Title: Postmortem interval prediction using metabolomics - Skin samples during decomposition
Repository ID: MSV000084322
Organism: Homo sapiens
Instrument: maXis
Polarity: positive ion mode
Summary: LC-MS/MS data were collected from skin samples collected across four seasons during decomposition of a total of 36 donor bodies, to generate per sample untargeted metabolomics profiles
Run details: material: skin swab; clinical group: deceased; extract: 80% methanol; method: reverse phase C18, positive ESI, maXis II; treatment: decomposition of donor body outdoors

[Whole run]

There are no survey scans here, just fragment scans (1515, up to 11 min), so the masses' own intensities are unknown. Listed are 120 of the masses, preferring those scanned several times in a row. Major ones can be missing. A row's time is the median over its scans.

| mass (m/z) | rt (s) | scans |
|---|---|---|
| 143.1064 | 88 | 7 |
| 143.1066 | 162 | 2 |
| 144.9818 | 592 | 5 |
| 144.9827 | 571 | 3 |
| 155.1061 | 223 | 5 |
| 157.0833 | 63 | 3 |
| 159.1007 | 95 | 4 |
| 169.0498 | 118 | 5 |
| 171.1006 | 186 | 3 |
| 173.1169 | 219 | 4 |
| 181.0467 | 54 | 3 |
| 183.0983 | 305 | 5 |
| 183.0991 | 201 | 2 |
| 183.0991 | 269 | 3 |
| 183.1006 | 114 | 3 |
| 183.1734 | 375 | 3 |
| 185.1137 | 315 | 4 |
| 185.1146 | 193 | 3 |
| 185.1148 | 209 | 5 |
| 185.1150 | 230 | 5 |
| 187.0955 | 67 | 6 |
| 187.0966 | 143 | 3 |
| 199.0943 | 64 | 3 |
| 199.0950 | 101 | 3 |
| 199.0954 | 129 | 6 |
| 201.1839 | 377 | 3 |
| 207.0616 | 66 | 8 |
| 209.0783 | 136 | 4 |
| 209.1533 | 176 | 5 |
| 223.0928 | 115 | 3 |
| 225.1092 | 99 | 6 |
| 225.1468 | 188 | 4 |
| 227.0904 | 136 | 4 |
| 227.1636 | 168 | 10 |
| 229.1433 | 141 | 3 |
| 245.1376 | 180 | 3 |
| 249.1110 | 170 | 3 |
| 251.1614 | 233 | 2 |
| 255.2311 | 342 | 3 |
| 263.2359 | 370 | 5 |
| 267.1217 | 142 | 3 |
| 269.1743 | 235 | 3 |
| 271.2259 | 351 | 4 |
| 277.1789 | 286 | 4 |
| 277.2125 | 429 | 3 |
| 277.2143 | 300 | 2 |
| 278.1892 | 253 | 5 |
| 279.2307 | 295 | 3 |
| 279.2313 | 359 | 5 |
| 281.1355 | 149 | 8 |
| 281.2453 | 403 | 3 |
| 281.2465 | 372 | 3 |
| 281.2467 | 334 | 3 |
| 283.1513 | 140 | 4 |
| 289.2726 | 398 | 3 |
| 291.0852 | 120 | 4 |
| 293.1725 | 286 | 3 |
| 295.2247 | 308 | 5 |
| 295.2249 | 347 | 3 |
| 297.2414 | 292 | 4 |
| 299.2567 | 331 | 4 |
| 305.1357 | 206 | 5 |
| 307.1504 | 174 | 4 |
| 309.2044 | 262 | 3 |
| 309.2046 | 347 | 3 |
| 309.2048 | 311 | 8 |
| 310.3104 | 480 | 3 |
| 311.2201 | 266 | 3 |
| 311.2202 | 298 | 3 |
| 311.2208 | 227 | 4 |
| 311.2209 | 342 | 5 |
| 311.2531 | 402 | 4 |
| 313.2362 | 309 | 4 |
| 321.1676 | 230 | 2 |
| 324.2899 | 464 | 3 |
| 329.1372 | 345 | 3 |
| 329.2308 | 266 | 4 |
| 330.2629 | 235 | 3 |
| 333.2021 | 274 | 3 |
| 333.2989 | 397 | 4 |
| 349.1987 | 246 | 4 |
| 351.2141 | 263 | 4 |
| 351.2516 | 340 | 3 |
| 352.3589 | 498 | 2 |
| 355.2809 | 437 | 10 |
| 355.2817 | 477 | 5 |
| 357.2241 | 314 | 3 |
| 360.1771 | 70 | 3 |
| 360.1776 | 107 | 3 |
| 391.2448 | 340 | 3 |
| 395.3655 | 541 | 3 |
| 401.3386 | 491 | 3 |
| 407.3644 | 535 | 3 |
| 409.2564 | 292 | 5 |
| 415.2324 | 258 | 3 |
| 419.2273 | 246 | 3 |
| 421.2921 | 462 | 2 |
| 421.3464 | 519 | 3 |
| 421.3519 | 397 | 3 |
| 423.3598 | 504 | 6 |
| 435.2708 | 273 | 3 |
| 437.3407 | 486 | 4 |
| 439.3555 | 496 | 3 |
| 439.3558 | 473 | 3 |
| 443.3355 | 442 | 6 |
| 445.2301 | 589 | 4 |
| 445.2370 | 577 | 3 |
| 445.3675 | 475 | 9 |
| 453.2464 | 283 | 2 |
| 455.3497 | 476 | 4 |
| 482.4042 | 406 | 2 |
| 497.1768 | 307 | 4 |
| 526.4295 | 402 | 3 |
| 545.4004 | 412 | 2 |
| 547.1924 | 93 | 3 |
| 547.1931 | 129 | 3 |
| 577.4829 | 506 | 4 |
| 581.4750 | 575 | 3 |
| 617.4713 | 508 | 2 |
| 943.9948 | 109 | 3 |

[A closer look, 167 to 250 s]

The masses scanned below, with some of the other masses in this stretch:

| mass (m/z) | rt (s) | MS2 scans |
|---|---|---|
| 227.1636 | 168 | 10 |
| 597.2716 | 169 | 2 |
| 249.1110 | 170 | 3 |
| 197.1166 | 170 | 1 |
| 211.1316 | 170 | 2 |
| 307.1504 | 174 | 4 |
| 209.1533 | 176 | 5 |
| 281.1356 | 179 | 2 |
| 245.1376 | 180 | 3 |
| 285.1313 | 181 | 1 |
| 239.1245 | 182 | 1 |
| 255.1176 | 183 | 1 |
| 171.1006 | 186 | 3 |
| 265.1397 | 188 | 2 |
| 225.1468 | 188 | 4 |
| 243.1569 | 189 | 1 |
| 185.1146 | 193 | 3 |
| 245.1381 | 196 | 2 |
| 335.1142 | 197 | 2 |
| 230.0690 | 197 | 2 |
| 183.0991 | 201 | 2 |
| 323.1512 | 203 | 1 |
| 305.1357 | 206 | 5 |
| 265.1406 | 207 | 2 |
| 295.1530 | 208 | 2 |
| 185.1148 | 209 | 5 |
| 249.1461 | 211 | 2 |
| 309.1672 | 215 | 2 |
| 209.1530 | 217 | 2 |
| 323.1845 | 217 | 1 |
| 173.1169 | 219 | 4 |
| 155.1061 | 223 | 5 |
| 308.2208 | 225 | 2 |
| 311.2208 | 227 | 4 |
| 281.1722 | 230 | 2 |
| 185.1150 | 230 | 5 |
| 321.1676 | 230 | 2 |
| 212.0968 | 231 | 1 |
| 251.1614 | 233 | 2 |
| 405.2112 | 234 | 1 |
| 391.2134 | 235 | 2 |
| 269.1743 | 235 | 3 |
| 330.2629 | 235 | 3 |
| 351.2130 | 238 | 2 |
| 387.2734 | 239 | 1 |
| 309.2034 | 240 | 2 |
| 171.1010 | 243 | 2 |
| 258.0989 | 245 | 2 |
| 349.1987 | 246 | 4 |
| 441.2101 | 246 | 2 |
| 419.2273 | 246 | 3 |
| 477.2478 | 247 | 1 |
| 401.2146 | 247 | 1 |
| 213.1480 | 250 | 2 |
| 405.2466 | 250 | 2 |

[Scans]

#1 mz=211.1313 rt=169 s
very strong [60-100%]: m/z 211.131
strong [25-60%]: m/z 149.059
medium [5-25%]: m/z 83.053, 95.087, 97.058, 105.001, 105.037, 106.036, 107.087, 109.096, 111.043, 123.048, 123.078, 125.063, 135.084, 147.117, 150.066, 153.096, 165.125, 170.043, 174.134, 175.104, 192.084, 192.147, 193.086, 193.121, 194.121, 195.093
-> Best ion formula, uncertain: C12H19O3+.

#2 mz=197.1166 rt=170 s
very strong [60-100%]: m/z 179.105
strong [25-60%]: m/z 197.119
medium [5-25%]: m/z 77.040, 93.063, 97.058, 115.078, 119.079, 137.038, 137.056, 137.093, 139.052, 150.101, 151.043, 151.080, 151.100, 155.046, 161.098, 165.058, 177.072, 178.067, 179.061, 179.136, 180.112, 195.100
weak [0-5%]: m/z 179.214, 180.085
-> Likely formula C11H16O3 ([M+H]+, ion C11H17O3+).

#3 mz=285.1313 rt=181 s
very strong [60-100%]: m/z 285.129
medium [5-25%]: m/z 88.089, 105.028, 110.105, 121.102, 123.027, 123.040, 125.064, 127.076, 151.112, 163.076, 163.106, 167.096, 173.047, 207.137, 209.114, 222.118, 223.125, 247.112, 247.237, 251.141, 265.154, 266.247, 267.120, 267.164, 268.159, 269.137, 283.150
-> Best ion formula, uncertain: C12H22NaO6+. Another ion of the same compound would help confirm this.

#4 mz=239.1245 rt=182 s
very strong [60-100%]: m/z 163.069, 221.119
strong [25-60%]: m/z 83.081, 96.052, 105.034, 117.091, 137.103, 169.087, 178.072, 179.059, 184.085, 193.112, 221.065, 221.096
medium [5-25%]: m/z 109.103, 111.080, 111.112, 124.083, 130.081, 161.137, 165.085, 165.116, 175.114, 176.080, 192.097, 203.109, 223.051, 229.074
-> Small ions: 109.103 C8H13+.

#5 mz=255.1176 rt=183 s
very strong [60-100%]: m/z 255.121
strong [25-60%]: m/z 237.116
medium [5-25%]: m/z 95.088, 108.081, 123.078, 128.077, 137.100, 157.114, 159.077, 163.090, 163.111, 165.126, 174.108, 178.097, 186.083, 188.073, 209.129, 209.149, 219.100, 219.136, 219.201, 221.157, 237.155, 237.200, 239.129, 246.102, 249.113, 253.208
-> The ion is C11H20NaO5+. Another ion of the same compound would help confirm this. Much of the strong signal is not assigned to this ion.

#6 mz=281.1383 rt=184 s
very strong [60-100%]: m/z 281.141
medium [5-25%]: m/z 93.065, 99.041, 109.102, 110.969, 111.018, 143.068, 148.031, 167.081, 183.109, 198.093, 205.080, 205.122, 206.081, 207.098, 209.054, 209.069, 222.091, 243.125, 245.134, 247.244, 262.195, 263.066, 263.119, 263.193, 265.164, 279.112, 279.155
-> Small ions: 109.102 C8H13+.

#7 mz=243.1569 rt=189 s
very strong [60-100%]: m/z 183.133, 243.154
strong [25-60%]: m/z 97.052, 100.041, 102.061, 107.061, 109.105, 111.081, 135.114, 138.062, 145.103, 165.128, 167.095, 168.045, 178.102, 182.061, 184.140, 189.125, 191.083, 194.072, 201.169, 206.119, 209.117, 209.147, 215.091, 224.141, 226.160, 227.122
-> Neutral losses: 3 H2O to 189.125.

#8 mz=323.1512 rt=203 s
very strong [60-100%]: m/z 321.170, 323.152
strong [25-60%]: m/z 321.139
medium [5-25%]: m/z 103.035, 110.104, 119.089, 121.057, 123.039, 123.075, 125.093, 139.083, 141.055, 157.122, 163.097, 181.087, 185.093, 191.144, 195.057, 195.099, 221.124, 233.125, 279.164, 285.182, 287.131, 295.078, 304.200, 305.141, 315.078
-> Neutral losses: H2O to 305.141, 2 H2O to 287.131, CO2 to 279.164.

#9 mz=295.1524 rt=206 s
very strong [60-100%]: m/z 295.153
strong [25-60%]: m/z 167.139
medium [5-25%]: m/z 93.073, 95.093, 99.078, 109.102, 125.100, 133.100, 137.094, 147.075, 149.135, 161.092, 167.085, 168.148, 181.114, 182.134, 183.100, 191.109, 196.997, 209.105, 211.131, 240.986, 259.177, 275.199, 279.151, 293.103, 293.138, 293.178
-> Neutral losses: HCl to 259.177, C6H10O5 to 133.100. Small ions: 147.075 C5H11N2O3+, 109.102 C8H13+.

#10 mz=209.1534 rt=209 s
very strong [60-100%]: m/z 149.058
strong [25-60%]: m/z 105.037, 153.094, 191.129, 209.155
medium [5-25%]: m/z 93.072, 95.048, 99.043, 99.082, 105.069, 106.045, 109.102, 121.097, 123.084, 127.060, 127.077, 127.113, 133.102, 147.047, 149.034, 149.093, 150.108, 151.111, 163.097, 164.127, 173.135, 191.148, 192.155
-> Best ion formula, uncertain: C13H21O2+. Much of the strong signal is not assigned to this ion.

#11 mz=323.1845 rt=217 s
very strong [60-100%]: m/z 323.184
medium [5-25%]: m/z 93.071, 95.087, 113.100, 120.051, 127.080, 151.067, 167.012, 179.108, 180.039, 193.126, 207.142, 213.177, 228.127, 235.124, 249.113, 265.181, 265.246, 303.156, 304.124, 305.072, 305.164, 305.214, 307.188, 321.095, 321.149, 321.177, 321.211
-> Small ions: 95.087 C7H11+, 93.071 C7H9+.

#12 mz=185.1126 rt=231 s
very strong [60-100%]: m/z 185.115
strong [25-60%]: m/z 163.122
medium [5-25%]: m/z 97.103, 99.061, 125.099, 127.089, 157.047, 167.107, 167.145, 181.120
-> Small ions: 97.103 C7H13+.

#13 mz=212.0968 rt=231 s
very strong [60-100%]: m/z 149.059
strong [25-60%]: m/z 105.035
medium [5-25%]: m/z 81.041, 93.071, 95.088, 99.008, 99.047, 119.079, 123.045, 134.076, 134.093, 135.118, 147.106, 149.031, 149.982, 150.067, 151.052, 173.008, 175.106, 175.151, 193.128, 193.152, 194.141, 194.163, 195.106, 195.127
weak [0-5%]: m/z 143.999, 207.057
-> Small ions: 135.118 C10H15+, 93.071 C7H9+.

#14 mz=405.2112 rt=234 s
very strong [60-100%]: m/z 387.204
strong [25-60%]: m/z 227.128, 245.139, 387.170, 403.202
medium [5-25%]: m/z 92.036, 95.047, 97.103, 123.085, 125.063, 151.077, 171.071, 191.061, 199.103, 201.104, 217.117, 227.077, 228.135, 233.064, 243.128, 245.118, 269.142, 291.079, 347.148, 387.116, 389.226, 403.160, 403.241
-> Tentative formulas, best first: C20H29N4O5+ 0.24. Neutral losses: H2O to 387.204.

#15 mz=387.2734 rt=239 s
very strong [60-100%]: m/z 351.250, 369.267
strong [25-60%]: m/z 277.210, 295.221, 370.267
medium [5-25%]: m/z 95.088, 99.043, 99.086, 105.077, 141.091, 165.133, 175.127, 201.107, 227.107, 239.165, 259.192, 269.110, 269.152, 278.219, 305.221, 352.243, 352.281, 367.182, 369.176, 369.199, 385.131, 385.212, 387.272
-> Best ion formula, uncertain: C21H39O6+. Another ion of the same compound would help confirm this. Much of the strong signal is not assigned to this ion.

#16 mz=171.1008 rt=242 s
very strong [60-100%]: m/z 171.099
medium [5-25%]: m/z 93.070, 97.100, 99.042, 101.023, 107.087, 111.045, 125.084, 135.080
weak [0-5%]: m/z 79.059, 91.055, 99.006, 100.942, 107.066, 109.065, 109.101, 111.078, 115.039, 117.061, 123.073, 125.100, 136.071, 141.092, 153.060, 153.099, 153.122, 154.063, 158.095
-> Tentative formulas, best first: C9H15O3+ 0.70. Assuming C9H15O3+: fragment formulas: 141.092 C8H13O2+, 135.080 C9H11O+, 115.039 C5H7O3+, 111.045 C6H7O2+, 109.101 C8H13+, 109.065 C7H9O+, 107.087 C8H11+, 101.023 C4H5O3+, 99.042 C5H7O2+, 97.100 C7H13+, 93.070 C7H9+, 91.055 C7H7+. Neutral losses: 2 H2O to 135.080, C4H8 to 115.039, CH2O2 + H2O to 107.087, C2H2O3 to 97.100.

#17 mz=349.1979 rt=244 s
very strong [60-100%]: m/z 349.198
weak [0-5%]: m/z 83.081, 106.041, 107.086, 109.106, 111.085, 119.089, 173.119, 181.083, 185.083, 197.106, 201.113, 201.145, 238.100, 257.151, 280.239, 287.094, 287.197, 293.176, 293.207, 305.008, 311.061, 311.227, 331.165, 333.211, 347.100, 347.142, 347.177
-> Small ions: 107.086 C8H11+.

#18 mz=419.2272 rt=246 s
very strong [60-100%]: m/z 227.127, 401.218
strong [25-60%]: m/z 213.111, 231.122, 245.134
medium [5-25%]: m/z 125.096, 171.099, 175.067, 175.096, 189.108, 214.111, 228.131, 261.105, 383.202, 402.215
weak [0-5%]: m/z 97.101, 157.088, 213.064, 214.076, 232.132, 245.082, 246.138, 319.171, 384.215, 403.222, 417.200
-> Best ion formula, uncertain: C20H35O9+.
Annotated peaks:
  125.096 C8H13O+
  175.096 C8H15O4+
  213.111 C11H17O4+
  227.127 C12H19O4+
  231.122 C11H19O5+
  383.202 C20H31O7+ (loss of 2 H2O)
  401.218 C20H33O8+ (loss of H2O)

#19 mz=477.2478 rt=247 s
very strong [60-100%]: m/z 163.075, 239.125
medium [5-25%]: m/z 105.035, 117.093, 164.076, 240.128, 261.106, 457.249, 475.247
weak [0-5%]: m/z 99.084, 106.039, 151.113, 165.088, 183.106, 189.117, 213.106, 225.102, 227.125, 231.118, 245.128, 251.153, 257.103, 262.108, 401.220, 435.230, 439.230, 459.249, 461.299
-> Likely formula C13H18O4 ([2M+H]+, ion C26H37O8+). Another ion of the same compound would help confirm this. (p = 0.87).
Annotated peaks:
  105.035 C7H5O+
  117.093 C6H13O2+
  163.075 C10H11O2+

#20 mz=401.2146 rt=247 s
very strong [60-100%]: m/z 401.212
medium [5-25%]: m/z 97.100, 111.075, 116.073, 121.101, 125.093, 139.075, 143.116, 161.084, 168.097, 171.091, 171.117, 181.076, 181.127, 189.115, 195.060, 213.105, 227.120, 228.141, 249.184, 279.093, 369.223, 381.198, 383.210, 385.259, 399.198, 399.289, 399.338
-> Best ion formula, uncertain: C20H33O8+. Another ion of the same compound would help confirm this.

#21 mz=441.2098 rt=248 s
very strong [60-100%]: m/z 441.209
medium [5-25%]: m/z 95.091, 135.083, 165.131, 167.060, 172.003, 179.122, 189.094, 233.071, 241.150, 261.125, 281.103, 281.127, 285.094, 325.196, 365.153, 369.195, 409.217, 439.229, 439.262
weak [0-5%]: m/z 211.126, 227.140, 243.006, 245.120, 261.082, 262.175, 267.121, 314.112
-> Best ion formula, uncertain: C20H34NaO9+. Another ion of the same compound would help confirm this.

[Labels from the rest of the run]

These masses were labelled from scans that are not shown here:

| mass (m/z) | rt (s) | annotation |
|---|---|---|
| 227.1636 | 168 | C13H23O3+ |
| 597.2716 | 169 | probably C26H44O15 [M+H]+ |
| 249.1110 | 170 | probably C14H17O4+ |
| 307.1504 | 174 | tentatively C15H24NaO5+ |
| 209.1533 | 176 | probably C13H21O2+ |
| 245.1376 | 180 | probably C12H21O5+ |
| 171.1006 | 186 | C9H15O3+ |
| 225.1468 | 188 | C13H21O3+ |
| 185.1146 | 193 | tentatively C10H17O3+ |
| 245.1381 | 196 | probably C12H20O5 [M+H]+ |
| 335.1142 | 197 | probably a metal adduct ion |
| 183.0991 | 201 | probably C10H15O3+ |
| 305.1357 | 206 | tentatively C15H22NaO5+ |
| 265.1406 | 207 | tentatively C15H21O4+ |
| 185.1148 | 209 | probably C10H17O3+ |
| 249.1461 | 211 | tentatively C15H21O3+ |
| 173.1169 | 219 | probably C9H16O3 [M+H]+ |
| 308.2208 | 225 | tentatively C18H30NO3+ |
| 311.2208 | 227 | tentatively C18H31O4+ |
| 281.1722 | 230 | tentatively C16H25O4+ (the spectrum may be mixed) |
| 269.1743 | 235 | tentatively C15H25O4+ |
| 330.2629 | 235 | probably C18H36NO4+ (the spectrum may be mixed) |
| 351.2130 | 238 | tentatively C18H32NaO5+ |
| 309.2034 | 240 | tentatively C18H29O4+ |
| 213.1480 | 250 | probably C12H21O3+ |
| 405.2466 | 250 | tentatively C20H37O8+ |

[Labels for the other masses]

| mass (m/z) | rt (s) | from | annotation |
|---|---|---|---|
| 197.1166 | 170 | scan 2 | probably C11H16O3 [M+H]+ |
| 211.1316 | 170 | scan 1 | tentatively C12H19O3+ |
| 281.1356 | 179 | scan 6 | no label |
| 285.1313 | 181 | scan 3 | tentatively C12H22NaO6+ |
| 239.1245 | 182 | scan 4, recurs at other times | no label (perhaps background, or a peak's tail) |
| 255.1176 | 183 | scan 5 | probably C11H20NaO5+ (the spectrum may be mixed) |
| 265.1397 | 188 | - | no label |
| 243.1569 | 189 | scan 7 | no label |
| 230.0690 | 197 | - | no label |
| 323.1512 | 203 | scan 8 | no label |
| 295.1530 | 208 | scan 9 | no label |
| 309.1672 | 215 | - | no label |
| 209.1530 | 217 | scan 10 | tentatively C13H21O2+ (the spectrum may be mixed) |
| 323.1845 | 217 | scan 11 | no label |
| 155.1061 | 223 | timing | probably [M+H-H2O]+ of the molecule that gives 173.1169 (C9H16O3) |
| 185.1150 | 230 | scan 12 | no label |
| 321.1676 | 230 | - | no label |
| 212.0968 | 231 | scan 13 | no label |
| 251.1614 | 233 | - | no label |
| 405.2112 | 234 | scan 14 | no label |
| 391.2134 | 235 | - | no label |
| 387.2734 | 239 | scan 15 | tentatively C21H39O6+ (the spectrum may be mixed) |
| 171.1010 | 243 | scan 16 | no label |
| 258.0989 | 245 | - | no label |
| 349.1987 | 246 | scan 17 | no label |
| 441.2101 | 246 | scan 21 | tentatively C20H34NaO9+ |
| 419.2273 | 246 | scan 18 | tentatively C20H35O9+ |
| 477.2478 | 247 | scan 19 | probably C13H18O4 [2M+H]+ |
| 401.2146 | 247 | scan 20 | tentatively C20H33O8+ |

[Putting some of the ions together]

- At 219 s, 2 masses probably come from one molecule, C9H16O3: 173.1169 [M+H]+ and 155.1061 [M+H-H2O]+.